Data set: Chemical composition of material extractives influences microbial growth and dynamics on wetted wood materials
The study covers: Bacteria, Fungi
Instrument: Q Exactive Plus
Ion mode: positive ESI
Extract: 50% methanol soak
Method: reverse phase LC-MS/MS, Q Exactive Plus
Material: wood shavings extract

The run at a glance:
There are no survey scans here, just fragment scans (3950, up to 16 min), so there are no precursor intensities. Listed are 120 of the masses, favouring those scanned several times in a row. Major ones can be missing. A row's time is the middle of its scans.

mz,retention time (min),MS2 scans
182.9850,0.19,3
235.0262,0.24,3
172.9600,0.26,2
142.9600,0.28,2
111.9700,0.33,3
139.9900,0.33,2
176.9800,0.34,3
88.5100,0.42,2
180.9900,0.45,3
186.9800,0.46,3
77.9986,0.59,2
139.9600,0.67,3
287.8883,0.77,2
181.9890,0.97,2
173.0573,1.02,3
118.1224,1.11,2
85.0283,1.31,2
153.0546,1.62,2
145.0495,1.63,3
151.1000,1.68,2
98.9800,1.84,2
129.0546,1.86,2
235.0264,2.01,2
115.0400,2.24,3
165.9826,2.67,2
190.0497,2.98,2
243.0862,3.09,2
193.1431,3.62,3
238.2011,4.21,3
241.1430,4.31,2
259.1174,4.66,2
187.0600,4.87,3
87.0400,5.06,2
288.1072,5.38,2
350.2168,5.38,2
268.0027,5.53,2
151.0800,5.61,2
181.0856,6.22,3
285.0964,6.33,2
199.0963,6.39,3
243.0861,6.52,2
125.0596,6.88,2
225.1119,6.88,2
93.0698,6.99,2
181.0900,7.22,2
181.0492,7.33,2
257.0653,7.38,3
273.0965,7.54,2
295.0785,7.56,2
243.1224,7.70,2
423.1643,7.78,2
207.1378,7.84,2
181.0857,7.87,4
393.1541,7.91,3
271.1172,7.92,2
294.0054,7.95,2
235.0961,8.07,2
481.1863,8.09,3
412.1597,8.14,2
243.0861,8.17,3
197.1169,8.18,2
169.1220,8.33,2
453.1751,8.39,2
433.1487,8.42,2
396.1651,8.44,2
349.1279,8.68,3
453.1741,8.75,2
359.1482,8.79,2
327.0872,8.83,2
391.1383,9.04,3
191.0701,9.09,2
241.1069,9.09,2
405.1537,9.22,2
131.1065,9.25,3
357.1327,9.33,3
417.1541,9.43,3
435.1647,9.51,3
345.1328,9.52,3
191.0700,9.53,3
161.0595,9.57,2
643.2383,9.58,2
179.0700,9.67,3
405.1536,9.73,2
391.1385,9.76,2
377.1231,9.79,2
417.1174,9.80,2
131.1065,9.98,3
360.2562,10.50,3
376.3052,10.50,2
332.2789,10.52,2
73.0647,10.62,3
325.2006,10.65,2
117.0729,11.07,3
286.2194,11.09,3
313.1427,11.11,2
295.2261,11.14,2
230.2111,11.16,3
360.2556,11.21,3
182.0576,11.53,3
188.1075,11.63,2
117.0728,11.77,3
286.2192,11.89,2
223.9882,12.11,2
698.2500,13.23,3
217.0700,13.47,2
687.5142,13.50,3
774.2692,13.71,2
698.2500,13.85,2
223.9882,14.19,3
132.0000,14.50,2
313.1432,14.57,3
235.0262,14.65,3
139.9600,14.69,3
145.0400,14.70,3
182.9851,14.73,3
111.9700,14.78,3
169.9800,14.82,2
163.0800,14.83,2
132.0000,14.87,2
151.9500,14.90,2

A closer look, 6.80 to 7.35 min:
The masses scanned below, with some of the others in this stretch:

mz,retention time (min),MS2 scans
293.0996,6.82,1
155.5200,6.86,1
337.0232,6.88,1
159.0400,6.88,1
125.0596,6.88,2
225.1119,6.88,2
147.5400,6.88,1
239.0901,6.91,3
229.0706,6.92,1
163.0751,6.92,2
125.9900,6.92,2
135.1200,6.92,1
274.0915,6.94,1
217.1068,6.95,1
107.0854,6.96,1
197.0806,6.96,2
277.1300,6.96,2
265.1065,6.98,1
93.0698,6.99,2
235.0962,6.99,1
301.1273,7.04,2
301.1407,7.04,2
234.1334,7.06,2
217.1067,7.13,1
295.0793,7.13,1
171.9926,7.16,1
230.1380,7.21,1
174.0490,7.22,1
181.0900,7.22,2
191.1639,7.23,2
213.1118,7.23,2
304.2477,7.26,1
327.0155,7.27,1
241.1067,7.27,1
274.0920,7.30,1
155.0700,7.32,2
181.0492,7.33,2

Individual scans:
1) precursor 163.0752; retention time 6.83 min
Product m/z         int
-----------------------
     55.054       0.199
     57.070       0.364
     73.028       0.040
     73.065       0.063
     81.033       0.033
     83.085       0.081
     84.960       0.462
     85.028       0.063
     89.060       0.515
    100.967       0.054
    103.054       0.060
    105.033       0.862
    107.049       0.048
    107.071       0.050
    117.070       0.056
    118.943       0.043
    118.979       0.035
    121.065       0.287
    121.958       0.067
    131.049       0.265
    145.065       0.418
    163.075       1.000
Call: Fragment formulas: 145.065 C10H9O+, 105.033 C7H5O+. Likely formula C10H10O2 ([M+H]+, ion C10H11O2+). Estimated probability 0.92.
Structure candidates for C10H10O2 [M+H]+, most likely first:
- Benzoylacetone, CC(=O)CC(=O)c1ccccc1: 0.35
- 3-methoxy-2,3-dihydroinden-1-one, COC1CC(=O)c2ccccc21: 0.04
- none of these: 0.61

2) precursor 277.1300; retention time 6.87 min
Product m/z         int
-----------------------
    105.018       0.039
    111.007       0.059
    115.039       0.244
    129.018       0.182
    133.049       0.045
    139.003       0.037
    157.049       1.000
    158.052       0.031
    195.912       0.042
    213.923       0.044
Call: [M+H]+ of Triethyl citrate (C12H20O7); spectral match. CCOC(=O)CC(O)(CC(=O)OCC)C(=O)OCC

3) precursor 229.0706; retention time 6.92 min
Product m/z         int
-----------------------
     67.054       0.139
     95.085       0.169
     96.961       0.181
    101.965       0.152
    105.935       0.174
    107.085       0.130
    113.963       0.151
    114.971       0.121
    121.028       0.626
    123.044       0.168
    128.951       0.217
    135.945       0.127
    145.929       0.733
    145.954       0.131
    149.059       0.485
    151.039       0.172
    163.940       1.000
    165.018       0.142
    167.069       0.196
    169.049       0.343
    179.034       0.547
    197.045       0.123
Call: Assigned product ions: 179.034 C9H7O4+, 169.049 C8H9O4+, 149.059 C9H9O2+, 121.028 C7H5O2+. Tentative composition C10H13O6+. Estimated probability 0.58.

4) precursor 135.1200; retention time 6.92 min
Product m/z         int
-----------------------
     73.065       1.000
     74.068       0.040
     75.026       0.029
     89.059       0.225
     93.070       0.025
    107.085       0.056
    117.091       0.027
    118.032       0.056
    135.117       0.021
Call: No confident match or formula.

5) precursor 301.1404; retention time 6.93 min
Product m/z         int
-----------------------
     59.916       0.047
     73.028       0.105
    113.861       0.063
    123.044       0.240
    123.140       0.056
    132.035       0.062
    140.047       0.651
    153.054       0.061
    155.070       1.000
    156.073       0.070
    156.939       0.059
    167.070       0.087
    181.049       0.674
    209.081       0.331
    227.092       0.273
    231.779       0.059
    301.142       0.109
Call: Tentative composition C16H22NaO4+. Another ion of the same compound would help confirm this. Estimated probability 0.62.

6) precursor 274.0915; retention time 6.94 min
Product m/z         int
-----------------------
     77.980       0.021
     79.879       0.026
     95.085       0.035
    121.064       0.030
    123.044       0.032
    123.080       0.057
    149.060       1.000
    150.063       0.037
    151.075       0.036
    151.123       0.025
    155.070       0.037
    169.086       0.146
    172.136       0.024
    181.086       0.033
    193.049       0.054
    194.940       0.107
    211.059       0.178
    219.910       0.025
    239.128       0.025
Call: Peaks explained: 211.059 C10H11O5+, 169.086 C9H13O3+, 149.060 C9H9O2+. Likely formula C11H12O7 ([M+NH4]+, ion C11H16NO7+). Estimated probability 0.87.

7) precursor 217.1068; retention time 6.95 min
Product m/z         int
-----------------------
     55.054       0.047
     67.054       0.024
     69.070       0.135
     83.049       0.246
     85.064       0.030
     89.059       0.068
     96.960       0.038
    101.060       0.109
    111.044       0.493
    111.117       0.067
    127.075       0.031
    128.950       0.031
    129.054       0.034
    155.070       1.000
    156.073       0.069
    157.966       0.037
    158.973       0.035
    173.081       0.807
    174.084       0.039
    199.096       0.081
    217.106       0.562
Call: Peaks explained: 173.081 C8H13O4+, 155.070 C8H11O3+, 111.044 C6H7O2+, 83.049 C5H7O+. Ion formula C10H17O5+; adduct and structure open. Estimated probability 0.99.

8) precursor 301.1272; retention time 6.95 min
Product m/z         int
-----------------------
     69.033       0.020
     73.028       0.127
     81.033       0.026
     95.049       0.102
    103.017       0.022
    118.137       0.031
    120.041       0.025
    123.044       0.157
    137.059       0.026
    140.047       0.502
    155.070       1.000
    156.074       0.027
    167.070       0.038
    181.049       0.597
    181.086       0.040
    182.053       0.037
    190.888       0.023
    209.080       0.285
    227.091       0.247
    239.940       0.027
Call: Fragment formulas: 181.049 C9H9O4+, 155.070 C8H11O3+. Likely formula C14H20O7 ([M+H]+, ion C14H21O7+). Estimated probability 0.96.
Structure candidates for C14H20O7 [M+H]+, most likely first:
- COc1cc(C(=O)CCO)cc(OC)c1OC(CO)CO (in silico): 0.08
- COc1cc(C(=O)CCOCC(O)CO)cc(OC)c1O (in silico): 0.06
- none of these: 0.86

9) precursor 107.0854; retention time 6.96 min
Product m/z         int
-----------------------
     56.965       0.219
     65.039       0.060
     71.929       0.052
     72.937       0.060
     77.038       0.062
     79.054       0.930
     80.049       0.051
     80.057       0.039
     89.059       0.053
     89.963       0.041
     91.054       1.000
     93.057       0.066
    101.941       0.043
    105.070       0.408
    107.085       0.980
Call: Ion formula C8H11+; adduct and structure open. Estimated probability 1.00.
Structure candidates for C8H12O [M+H-H2O]+, most likely first:
- 2,5-dimethylcyclohexa-2,4-dien-1-ol, CC1=CC=C(C)C(O)C1: 0.07
- 1,5-dimethylcyclohexa-2,4-dien-1-ol, CC1=CC=CC(C)(O)C1: 0.06
- 1,4-dimethylcyclohexa-2,4-dien-1-ol, CC1=CCC(C)(O)C=C1: 0.05
- none of these: 0.82

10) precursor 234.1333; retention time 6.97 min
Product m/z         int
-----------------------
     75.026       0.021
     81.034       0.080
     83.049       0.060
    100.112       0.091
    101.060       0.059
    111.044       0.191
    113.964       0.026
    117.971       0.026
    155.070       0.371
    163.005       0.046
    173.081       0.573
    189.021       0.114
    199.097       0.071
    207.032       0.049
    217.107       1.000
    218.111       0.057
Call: Fragment formulas: 217.107 C10H17O5+, 173.081 C8H13O4+, 155.070 C8H11O3+. Ion formula C10H20NO5+; adduct and structure open. Estimated probability 1.00.

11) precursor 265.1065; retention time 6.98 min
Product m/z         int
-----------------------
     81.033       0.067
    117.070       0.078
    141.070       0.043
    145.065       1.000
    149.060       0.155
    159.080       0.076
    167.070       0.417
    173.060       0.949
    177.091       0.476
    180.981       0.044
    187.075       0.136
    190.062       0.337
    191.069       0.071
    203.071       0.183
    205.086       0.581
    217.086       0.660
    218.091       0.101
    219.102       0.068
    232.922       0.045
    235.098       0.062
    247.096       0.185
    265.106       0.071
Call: Assigned ions: 173.060 C11H9O2+, 145.065 C10H9O+. Ion formula C14H17O5+; adduct and structure open. Estimated probability 1.00.

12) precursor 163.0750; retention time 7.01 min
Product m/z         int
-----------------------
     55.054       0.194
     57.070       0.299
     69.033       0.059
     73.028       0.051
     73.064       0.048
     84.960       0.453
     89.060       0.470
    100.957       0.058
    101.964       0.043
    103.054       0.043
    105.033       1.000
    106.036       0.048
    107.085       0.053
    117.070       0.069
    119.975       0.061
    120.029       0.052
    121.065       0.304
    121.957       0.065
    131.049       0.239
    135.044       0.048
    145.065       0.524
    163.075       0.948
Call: Ion formula C10H11O2+; adduct and structure open. Estimated probability 1.00.

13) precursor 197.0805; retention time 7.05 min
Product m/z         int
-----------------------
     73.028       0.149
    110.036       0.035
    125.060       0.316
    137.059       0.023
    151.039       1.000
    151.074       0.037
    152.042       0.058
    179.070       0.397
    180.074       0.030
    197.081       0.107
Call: Fragments: 179.070 C10H11O3+, 151.039 C8H7O3+, 125.060 C7H9O2+, 73.028 C3H5O2+. Ion formula C10H13O4+; adduct and structure open. Estimated probability 1.00. Class: Organooxygen compounds.

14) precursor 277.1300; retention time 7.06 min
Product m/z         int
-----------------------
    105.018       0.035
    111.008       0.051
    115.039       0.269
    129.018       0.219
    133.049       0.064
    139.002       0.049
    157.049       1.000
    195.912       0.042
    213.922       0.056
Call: Assigned ions: 157.049 C7H9O4+, 133.049 C5H9O4+, 129.018 C5H5O4+, 115.039 C5H7O3+, 111.008 C5H3O3+, 105.018 C3H5O4+. [M+H]+, C12H20O7, CCOC(=O)CC(O)(CC(=O)OCC)C(=O)OCC, Triethyl citrate [level 2]

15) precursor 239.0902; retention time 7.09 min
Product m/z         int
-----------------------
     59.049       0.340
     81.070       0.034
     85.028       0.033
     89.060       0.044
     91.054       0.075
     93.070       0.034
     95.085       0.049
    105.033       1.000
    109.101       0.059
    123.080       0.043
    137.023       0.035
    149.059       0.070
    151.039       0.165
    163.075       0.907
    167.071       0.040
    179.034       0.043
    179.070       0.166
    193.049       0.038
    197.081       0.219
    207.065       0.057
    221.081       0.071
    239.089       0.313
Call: Ion C12H15O5+; neutral C12H14O5, RDBE 6; structure open.

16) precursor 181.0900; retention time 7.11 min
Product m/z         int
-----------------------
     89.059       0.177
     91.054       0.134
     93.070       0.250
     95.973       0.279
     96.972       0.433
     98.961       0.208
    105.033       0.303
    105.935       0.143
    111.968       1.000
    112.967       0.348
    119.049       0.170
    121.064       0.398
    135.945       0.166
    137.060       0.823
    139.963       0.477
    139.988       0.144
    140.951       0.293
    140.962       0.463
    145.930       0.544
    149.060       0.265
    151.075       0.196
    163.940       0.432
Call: By mass alone: 89.059 C4H9O2+.

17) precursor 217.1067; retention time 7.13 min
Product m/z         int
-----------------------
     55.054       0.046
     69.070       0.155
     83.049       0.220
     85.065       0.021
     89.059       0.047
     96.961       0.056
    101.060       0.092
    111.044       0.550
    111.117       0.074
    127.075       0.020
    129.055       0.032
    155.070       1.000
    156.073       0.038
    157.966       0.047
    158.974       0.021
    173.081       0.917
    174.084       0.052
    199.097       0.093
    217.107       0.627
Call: Fragments: 173.081 C8H13O4+, 155.070 C8H11O3+, 111.044 C6H7O2+, 83.049 C5H7O+. Ion formula C10H17O5+; adduct and structure open. Estimated probability 0.99.

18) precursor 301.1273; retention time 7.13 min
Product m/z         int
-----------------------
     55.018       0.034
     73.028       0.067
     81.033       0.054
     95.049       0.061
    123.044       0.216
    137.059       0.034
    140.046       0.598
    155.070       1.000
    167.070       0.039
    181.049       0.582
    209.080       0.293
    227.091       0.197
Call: Fragments: 227.091 C11H15O5+, 209.080 C11H13O4+, 181.049 C9H9O4+, 155.070 C8H11O3+, 123.044 C7H7O2+, 73.028 C3H5O2+. Likely formula C14H20O7 ([M+H]+, ion C14H21O7+). Estimated probability 0.96.
Structure candidates for C14H20O7 [M+H]+, most likely first:
- COc1cc(C(=O)CCO)cc(OC)c1OC(CO)CO (in silico): 0.08
- COc1cc(C(=O)CCOCC(O)CO)cc(OC)c1O (in silico): 0.06
- none of these: 0.86

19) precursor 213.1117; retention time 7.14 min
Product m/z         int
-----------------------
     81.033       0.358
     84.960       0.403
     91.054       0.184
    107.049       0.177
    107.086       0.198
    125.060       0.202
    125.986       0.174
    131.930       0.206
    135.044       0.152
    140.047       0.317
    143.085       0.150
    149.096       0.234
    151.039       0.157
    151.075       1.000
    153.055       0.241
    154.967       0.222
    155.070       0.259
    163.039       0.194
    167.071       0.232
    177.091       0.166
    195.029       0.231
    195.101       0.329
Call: Assigned ions: 195.101 C11H15O3+, 151.075 C9H11O2+, 81.033 C5H5O+. Likely formula C11H16O4 ([M+H]+, ion C11H17O4+). Estimated probability 0.97.

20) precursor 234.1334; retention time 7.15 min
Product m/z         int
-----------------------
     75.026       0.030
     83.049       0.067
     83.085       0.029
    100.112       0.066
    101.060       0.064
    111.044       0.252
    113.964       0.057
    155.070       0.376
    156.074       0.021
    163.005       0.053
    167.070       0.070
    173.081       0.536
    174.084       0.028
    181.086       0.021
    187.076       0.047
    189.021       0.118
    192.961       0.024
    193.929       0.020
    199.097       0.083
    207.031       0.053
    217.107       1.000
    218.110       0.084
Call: Assigned ions: 217.107 C10H17O5+, 173.081 C8H13O4+, 155.070 C8H11O3+. Ion formula C10H20NO5+; adduct and structure open. Estimated probability 1.00.

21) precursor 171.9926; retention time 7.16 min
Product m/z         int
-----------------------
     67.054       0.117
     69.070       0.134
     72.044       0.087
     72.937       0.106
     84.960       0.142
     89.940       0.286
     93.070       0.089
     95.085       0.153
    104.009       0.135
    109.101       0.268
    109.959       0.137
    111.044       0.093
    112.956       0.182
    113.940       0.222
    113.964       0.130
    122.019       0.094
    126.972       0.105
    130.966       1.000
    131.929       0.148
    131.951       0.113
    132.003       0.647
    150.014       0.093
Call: Likely inorganic or metal-containing ion. Estimated probability 0.80.

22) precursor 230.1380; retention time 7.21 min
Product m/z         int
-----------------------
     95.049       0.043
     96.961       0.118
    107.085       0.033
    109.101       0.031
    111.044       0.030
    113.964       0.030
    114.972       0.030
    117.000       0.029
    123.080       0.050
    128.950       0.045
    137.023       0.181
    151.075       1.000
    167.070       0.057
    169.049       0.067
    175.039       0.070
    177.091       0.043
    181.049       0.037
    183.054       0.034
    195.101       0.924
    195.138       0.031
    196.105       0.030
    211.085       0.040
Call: Peaks explained: 195.101 C11H15O3+, 177.091 C11H13O2+, 167.070 C9H11O3+, 151.075 C9H11O2+, 123.080 C8H11O+, 95.049 C6H7O+. Likely formula C11H16O4 ([M+NH4]+, ion C11H20NO4+). Estimated probability 0.93.

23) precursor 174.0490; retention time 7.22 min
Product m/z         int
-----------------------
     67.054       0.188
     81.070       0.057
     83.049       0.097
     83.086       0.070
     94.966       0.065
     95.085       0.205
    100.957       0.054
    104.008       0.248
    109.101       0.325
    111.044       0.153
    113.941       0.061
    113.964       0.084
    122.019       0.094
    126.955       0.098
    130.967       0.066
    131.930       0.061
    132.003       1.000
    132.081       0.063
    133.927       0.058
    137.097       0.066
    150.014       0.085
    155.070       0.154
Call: Unknown.

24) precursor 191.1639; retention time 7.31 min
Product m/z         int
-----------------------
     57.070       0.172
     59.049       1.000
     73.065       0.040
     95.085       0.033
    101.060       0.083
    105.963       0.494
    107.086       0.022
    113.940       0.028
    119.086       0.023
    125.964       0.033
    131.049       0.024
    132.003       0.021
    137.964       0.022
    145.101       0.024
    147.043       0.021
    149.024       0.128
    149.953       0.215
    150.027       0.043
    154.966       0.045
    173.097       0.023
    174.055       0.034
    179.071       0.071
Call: Assigned ions: 101.060 C5H9O2+, 59.049 C3H7O+, 57.070 C4H9+. Likely formula C10H22O3 ([M+H]+, ion C10H23O3+). Estimated probability 0.91.
Structure candidates for C10H22O3 [M+H]+, most likely first:
- 1-(1-butoxypropan-2-yloxy)propan-2-ol, CCCCOCC(C)OCC(C)O: 0.20
- 2-(2-butoxypropoxy)propan-1-ol, CCCCOC(C)COC(C)CO: 0.04
- none of these: 0.76

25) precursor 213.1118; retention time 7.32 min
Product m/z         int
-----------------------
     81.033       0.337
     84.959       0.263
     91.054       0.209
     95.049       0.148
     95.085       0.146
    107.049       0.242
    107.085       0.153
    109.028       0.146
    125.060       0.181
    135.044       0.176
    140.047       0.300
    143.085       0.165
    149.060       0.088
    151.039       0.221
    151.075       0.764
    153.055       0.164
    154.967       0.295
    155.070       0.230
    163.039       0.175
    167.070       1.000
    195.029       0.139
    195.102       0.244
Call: Fragments: 167.070 C9H11O3+, 151.075 C9H11O2+, 81.033 C5H5O+. Likely formula C11H16O4 ([M+H]+, ion C11H17O4+). Estimated probability 0.97.

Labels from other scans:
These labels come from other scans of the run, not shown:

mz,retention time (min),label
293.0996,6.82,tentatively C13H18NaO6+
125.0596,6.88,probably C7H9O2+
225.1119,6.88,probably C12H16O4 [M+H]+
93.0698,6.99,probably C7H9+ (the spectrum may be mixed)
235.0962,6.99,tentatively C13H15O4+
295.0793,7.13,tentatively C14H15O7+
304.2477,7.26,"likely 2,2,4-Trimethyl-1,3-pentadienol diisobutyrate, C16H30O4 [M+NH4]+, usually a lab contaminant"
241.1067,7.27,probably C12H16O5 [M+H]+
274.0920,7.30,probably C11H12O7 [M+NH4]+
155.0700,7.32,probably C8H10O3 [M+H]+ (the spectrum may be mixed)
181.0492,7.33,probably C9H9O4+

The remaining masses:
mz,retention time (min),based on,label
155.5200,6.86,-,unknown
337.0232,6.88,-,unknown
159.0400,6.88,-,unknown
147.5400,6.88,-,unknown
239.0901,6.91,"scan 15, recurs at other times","C12H15O5+ (perhaps background, or a peak's tail)"
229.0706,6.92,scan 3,tentatively C10H13O6+
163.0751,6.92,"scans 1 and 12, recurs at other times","probably C10H10O2 [M+H]+ (perhaps background, or a peak's tail)"
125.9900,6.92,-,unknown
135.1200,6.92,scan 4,unknown
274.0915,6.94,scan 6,probably C11H12O7 [M+NH4]+
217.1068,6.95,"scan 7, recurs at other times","C10H17O5+ (perhaps background, or a peak's tail)"
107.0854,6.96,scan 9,C8H11+
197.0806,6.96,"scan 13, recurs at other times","C10H13O4+ (perhaps background, or a peak's tail)"
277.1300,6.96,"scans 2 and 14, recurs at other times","putatively Triethyl citrate, C12H20O7 [M+H]+, usually a lab contaminant (perhaps background, or a peak's tail)"
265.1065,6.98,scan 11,C14H17O5+
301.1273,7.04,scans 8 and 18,probably C14H20O7 [M+H]+
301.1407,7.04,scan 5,tentatively C16H22NaO4+
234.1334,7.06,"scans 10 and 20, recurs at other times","C10H20NO5+ (perhaps background, or a peak's tail)"
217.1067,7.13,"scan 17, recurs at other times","C10H17O5+ (perhaps background, or a peak's tail)"
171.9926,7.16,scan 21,probably an inorganic or metal-containing ion
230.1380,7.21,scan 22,probably C11H16O4 [M+NH4]+
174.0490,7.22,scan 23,unknown
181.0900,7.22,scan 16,unknown
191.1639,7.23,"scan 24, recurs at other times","probably C10H22O3 [M+H]+ (perhaps background, or a peak's tail)"
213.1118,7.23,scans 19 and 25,probably C11H16O4 [M+H]+
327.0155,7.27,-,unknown